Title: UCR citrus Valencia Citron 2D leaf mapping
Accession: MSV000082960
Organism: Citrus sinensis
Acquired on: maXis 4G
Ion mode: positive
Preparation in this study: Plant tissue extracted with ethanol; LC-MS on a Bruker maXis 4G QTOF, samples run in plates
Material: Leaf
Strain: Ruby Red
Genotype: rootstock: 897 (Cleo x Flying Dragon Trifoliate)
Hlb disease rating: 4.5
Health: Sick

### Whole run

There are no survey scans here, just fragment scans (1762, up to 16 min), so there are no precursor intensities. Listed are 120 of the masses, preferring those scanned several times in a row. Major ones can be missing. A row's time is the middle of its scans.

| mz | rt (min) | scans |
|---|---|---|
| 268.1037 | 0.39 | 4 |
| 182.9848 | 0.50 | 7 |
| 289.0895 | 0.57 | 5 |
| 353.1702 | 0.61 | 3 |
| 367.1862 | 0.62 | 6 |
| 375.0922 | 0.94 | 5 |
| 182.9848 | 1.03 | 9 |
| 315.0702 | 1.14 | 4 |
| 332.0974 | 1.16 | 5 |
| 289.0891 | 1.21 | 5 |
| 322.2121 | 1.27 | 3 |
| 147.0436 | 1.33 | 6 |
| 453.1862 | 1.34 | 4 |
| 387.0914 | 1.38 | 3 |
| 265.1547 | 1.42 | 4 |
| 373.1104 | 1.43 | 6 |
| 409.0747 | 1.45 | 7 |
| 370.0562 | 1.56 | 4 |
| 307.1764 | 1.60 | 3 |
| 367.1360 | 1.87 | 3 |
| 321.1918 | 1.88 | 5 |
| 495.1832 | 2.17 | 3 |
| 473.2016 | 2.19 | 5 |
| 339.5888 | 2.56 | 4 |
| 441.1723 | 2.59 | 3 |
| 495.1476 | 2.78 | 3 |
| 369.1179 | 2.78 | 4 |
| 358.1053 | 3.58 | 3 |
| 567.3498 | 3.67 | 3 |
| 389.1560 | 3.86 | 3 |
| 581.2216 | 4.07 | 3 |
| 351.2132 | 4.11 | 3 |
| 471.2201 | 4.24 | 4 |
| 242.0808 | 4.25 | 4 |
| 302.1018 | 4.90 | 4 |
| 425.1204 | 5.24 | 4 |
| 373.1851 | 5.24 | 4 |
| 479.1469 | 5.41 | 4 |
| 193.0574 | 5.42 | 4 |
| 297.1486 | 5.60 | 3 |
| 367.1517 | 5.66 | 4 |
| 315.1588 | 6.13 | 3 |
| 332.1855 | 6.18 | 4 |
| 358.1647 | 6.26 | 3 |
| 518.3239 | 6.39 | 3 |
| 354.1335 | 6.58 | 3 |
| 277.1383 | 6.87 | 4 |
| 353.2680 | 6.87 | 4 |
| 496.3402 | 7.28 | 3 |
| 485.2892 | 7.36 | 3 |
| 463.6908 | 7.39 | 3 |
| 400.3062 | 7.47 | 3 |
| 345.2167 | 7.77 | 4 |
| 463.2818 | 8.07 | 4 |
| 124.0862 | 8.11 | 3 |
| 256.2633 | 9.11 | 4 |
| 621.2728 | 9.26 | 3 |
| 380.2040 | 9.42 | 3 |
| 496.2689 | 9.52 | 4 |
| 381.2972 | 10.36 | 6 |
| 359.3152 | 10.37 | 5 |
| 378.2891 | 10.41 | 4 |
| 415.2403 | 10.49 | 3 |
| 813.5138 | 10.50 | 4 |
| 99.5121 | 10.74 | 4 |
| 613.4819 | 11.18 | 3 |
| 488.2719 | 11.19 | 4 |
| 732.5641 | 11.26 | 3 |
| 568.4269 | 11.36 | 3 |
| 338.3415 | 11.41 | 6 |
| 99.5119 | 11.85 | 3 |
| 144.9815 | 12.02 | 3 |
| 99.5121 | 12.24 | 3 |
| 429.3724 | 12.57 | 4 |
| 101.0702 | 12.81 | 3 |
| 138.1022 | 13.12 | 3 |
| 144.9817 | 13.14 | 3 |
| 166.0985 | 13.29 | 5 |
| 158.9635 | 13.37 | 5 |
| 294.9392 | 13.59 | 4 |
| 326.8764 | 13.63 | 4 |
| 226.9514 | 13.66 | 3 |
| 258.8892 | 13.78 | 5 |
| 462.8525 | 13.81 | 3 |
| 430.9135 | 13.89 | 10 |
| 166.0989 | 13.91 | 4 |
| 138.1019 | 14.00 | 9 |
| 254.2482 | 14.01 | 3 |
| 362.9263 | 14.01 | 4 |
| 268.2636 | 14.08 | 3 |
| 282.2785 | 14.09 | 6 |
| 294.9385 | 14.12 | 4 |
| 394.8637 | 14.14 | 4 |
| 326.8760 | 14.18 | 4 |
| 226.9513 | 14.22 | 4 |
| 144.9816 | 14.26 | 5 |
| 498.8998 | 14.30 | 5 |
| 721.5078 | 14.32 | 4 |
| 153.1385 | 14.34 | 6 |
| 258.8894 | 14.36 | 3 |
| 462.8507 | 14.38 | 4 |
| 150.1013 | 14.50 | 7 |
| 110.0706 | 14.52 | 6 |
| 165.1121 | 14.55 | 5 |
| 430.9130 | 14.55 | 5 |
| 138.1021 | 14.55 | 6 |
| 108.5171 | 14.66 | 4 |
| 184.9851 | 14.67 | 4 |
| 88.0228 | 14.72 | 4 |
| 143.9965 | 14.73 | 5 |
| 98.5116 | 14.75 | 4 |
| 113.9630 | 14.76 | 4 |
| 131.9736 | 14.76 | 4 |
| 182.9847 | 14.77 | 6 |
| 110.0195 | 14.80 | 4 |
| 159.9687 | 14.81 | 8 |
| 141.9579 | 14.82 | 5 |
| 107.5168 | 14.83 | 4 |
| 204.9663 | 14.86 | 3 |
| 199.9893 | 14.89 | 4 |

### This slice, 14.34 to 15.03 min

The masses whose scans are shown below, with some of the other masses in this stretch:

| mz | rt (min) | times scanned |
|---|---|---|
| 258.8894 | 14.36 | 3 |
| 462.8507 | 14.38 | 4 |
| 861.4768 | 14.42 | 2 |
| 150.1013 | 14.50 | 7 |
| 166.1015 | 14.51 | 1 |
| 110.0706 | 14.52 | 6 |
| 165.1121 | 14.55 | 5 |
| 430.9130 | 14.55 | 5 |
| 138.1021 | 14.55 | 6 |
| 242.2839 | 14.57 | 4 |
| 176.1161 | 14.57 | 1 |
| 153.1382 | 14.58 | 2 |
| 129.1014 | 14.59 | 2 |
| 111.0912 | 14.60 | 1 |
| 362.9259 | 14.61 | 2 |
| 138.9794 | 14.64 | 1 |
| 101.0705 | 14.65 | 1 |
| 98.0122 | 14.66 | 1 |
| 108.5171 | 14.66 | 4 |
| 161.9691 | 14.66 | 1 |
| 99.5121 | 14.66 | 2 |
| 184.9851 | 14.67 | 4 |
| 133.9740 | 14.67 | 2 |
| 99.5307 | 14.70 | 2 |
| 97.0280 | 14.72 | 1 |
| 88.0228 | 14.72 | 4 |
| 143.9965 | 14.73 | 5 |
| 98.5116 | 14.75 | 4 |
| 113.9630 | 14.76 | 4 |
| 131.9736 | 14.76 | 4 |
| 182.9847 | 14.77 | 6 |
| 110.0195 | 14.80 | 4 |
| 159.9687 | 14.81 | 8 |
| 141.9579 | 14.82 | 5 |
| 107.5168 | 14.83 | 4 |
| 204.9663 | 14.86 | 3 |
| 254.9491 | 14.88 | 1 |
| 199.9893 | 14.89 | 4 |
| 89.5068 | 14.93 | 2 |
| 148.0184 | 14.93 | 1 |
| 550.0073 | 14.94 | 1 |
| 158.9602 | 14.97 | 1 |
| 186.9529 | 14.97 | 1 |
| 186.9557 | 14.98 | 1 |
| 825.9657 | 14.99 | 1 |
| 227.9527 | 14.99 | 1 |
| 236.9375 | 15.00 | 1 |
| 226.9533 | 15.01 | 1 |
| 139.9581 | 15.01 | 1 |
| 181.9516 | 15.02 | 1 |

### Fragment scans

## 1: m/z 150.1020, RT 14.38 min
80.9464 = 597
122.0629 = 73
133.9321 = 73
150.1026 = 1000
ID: Tentative composition C8H12N3+.

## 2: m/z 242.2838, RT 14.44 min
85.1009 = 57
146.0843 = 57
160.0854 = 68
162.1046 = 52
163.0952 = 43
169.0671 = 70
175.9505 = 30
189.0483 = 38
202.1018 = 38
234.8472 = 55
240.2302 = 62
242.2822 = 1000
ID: Tentative composition C16H36N+.

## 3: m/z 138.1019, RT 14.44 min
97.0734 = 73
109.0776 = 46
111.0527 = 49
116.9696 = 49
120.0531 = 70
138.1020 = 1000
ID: Tentative composition C7H12N3+. A better scan would help confirm this.

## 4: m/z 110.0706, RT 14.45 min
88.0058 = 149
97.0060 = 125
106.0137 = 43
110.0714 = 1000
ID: C5H8N3+; most likely C5H7N3 as [M+H]+. No structure assigned.

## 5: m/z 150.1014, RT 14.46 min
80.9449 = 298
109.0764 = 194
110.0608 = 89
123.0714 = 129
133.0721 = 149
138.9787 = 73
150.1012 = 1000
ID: The ion is C8H12N3+. A better scan would help confirm this.

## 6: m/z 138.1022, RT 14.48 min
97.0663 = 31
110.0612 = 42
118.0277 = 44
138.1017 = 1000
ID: Tentative composition C7H12N3+.

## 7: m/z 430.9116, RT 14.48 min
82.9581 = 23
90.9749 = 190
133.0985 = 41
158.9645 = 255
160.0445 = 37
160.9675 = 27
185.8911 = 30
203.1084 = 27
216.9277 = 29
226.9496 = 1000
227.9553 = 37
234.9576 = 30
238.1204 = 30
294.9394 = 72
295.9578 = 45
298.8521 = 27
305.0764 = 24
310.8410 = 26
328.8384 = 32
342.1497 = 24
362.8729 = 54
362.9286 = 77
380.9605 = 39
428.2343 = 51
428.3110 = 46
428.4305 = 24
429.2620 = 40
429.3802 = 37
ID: Likely salt cluster ion. Confidence 0.80.

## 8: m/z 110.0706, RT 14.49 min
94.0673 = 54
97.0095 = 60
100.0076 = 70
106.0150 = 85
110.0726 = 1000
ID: The ion is C5H8N3+. A better scan would help confirm this.

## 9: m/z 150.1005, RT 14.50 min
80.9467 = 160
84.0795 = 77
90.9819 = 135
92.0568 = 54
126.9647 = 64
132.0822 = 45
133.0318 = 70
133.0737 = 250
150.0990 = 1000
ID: Mass differences fit NH3 to 133.0737. By mass alone: 84.0795 C5H10N+. Often a marker: 84.0795 (lysine or pipecolate immonium); isomers are possible.

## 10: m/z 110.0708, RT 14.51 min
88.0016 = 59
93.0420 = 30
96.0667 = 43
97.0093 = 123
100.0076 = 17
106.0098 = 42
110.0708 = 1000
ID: C5H8N3+; most likely C5H7N3 as [M+H]+. No structure assigned.

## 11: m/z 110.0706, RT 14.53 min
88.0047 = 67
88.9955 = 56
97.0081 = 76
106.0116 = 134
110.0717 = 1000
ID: C5H8N3+; most likely C5H7N3 as [M+H]+. No structure assigned.

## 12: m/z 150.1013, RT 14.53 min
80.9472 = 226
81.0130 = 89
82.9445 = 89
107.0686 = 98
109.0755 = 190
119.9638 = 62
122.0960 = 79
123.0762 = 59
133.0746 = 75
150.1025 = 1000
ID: The ion is C8H12N3+.

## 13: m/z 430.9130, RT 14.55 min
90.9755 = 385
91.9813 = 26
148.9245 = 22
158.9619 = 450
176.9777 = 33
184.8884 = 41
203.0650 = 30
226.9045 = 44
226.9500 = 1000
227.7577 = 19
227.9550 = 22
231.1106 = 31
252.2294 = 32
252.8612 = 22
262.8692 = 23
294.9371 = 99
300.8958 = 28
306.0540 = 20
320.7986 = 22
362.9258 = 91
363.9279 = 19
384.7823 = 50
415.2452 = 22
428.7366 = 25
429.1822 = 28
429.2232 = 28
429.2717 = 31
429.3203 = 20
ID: Likely salt cluster ion. Confidence 0.80.

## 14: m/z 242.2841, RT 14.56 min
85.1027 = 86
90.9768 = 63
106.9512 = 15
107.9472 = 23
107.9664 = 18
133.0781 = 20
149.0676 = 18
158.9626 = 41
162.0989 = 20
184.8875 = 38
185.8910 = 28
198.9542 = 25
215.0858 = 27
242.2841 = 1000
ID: The ion is C16H36N+.

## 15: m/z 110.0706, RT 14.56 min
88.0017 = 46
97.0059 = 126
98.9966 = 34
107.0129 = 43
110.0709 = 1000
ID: The ion is C5H8N3+. A better scan would help confirm this.

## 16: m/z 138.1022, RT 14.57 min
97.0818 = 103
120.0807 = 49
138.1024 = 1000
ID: Tentative composition C7H12N3+. A better scan would help confirm this.

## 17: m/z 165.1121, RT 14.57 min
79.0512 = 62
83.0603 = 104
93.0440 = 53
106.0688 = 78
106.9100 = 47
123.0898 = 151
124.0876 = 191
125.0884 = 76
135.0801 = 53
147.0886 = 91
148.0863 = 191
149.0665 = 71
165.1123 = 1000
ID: Tentative composition C8H13N4+. A better scan would help confirm this. Confidence 0.88.
Peaks:
  83.0603: C4H7N2+ loss of C4H6N2
  93.0440: C5H5N2+ loss of C3H8N2
  124.0876: C6H10N3+ loss of C2H3N
  148.0863: C8H10N3+ loss of NH3
  165.1123: precursor

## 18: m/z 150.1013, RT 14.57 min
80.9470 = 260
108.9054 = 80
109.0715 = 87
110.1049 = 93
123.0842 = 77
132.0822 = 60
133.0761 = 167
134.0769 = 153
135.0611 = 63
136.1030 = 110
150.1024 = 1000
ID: Tentative composition C8H12N3+. A better scan would help confirm this.

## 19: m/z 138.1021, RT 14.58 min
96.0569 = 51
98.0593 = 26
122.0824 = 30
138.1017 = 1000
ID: [M+H]+ of C7H11N3, probably Isaxonine, CC(C)Nc1ncccn1. Confidence 0.71. Likely class: Organonitrogen compounds.
Peaks:
  96.0569: C4H6N3+ loss of C3H6
  138.1017: precursor
Ranked candidates for C7H11N3 [M+H]+:
  Isaxonine, CC(C)Nc1ncccn1: 0.71
  none of these: 0.29

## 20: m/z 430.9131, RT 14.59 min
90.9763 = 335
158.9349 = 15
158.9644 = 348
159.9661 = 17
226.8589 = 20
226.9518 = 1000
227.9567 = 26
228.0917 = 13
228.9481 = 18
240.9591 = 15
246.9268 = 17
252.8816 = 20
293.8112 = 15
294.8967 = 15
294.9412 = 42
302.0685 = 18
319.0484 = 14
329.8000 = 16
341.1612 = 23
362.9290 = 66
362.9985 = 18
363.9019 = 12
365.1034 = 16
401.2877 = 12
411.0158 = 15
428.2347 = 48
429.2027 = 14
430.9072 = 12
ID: Likely salt cluster ion. Confidence 0.80.

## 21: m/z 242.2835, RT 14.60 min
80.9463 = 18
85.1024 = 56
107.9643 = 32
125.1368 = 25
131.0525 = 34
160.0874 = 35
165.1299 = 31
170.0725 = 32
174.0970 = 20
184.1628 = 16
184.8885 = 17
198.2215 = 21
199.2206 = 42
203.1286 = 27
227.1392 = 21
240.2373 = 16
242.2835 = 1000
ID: Tentative composition C16H36N+.

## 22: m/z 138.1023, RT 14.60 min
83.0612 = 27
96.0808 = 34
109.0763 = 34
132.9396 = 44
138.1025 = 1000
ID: C7H12N3+; most likely C7H11N3 as [M+H]+. No structure assigned. Confidence 0.92.
Peaks:
  83.0612: C4H7N2+ loss of C3H5N
  96.0808: C6H10N+ loss of CH2N2
  109.0763: C6H9N2+ loss of CH3N
  138.1025: precursor
Ranked candidates for C7H11N3 [M+H]+:
  2,3,4,4a,5,8-hexahydropyrido[3,4-d]pyrimidine, C1=NCC2=NCNCC2C1: 0.10
  2,3-dimethyl-6,6a-dihydro-3aH-pyrrolo[2,3-d]imidazole, CC1=NC2CC=NC2N1C: 0.04
  3,5,6,7-tetrahydro-2H-imidazo[1,2-a][1,4]diazepine, C1=NCCCN2CCN=C12: 0.03
  none of these: 0.83

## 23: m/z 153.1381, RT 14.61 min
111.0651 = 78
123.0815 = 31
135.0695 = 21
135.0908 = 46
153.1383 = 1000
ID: Tentative composition C9H17N2+.

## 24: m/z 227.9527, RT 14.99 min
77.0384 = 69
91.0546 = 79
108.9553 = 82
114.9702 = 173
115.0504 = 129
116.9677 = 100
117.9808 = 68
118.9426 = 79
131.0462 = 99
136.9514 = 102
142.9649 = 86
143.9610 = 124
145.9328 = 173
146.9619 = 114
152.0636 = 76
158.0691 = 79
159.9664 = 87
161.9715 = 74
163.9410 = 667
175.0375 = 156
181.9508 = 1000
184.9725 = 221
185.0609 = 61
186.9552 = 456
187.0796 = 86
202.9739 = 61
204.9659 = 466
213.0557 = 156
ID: Unknown.

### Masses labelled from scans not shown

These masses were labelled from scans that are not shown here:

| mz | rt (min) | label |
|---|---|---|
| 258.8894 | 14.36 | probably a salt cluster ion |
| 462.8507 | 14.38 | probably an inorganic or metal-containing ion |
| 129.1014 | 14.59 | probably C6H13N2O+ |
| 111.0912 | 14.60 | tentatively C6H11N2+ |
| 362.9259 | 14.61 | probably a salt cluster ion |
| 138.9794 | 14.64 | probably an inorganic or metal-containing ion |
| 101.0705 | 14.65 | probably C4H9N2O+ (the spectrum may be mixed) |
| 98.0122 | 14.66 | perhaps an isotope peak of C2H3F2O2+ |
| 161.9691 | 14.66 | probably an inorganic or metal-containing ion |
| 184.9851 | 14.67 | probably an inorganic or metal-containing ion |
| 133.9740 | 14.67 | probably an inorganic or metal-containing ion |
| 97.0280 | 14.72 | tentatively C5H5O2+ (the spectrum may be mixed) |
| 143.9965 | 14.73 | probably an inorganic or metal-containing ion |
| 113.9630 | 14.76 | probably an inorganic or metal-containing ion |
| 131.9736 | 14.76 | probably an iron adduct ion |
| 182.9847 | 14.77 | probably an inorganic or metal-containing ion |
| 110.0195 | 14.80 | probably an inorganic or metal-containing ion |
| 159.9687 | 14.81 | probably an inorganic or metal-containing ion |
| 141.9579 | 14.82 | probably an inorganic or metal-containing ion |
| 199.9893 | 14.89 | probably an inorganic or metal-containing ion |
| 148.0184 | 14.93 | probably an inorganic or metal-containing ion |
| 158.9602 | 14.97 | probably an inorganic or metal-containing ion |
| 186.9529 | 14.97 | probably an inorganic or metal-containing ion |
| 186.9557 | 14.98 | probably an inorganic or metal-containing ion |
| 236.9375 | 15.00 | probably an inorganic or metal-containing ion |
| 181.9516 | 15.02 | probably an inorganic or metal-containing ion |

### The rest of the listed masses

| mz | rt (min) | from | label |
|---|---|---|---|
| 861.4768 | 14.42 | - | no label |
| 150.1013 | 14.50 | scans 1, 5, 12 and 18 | tentatively C8H12N3+ |
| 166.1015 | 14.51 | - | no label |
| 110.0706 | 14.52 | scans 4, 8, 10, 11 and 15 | probably C5H7N3 [M+H]+ |
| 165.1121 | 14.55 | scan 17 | tentatively C8H13N4+ |
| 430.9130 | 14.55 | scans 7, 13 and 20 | probably a salt cluster ion |
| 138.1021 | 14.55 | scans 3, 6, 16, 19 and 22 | likely Isaxonine, C7H11N3 [M+H]+ |
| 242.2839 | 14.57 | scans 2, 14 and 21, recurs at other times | tentatively C16H36N+ (perhaps background, or a peak's tail) |
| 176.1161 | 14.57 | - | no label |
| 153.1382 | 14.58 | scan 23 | tentatively C9H17N2+ |
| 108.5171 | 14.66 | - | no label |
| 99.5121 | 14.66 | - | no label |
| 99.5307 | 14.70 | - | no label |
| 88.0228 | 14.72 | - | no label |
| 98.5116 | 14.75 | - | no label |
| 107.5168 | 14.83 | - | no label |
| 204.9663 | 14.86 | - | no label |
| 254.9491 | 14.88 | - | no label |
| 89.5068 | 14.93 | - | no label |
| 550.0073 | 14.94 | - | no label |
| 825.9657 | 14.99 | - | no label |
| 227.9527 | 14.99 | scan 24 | no label |
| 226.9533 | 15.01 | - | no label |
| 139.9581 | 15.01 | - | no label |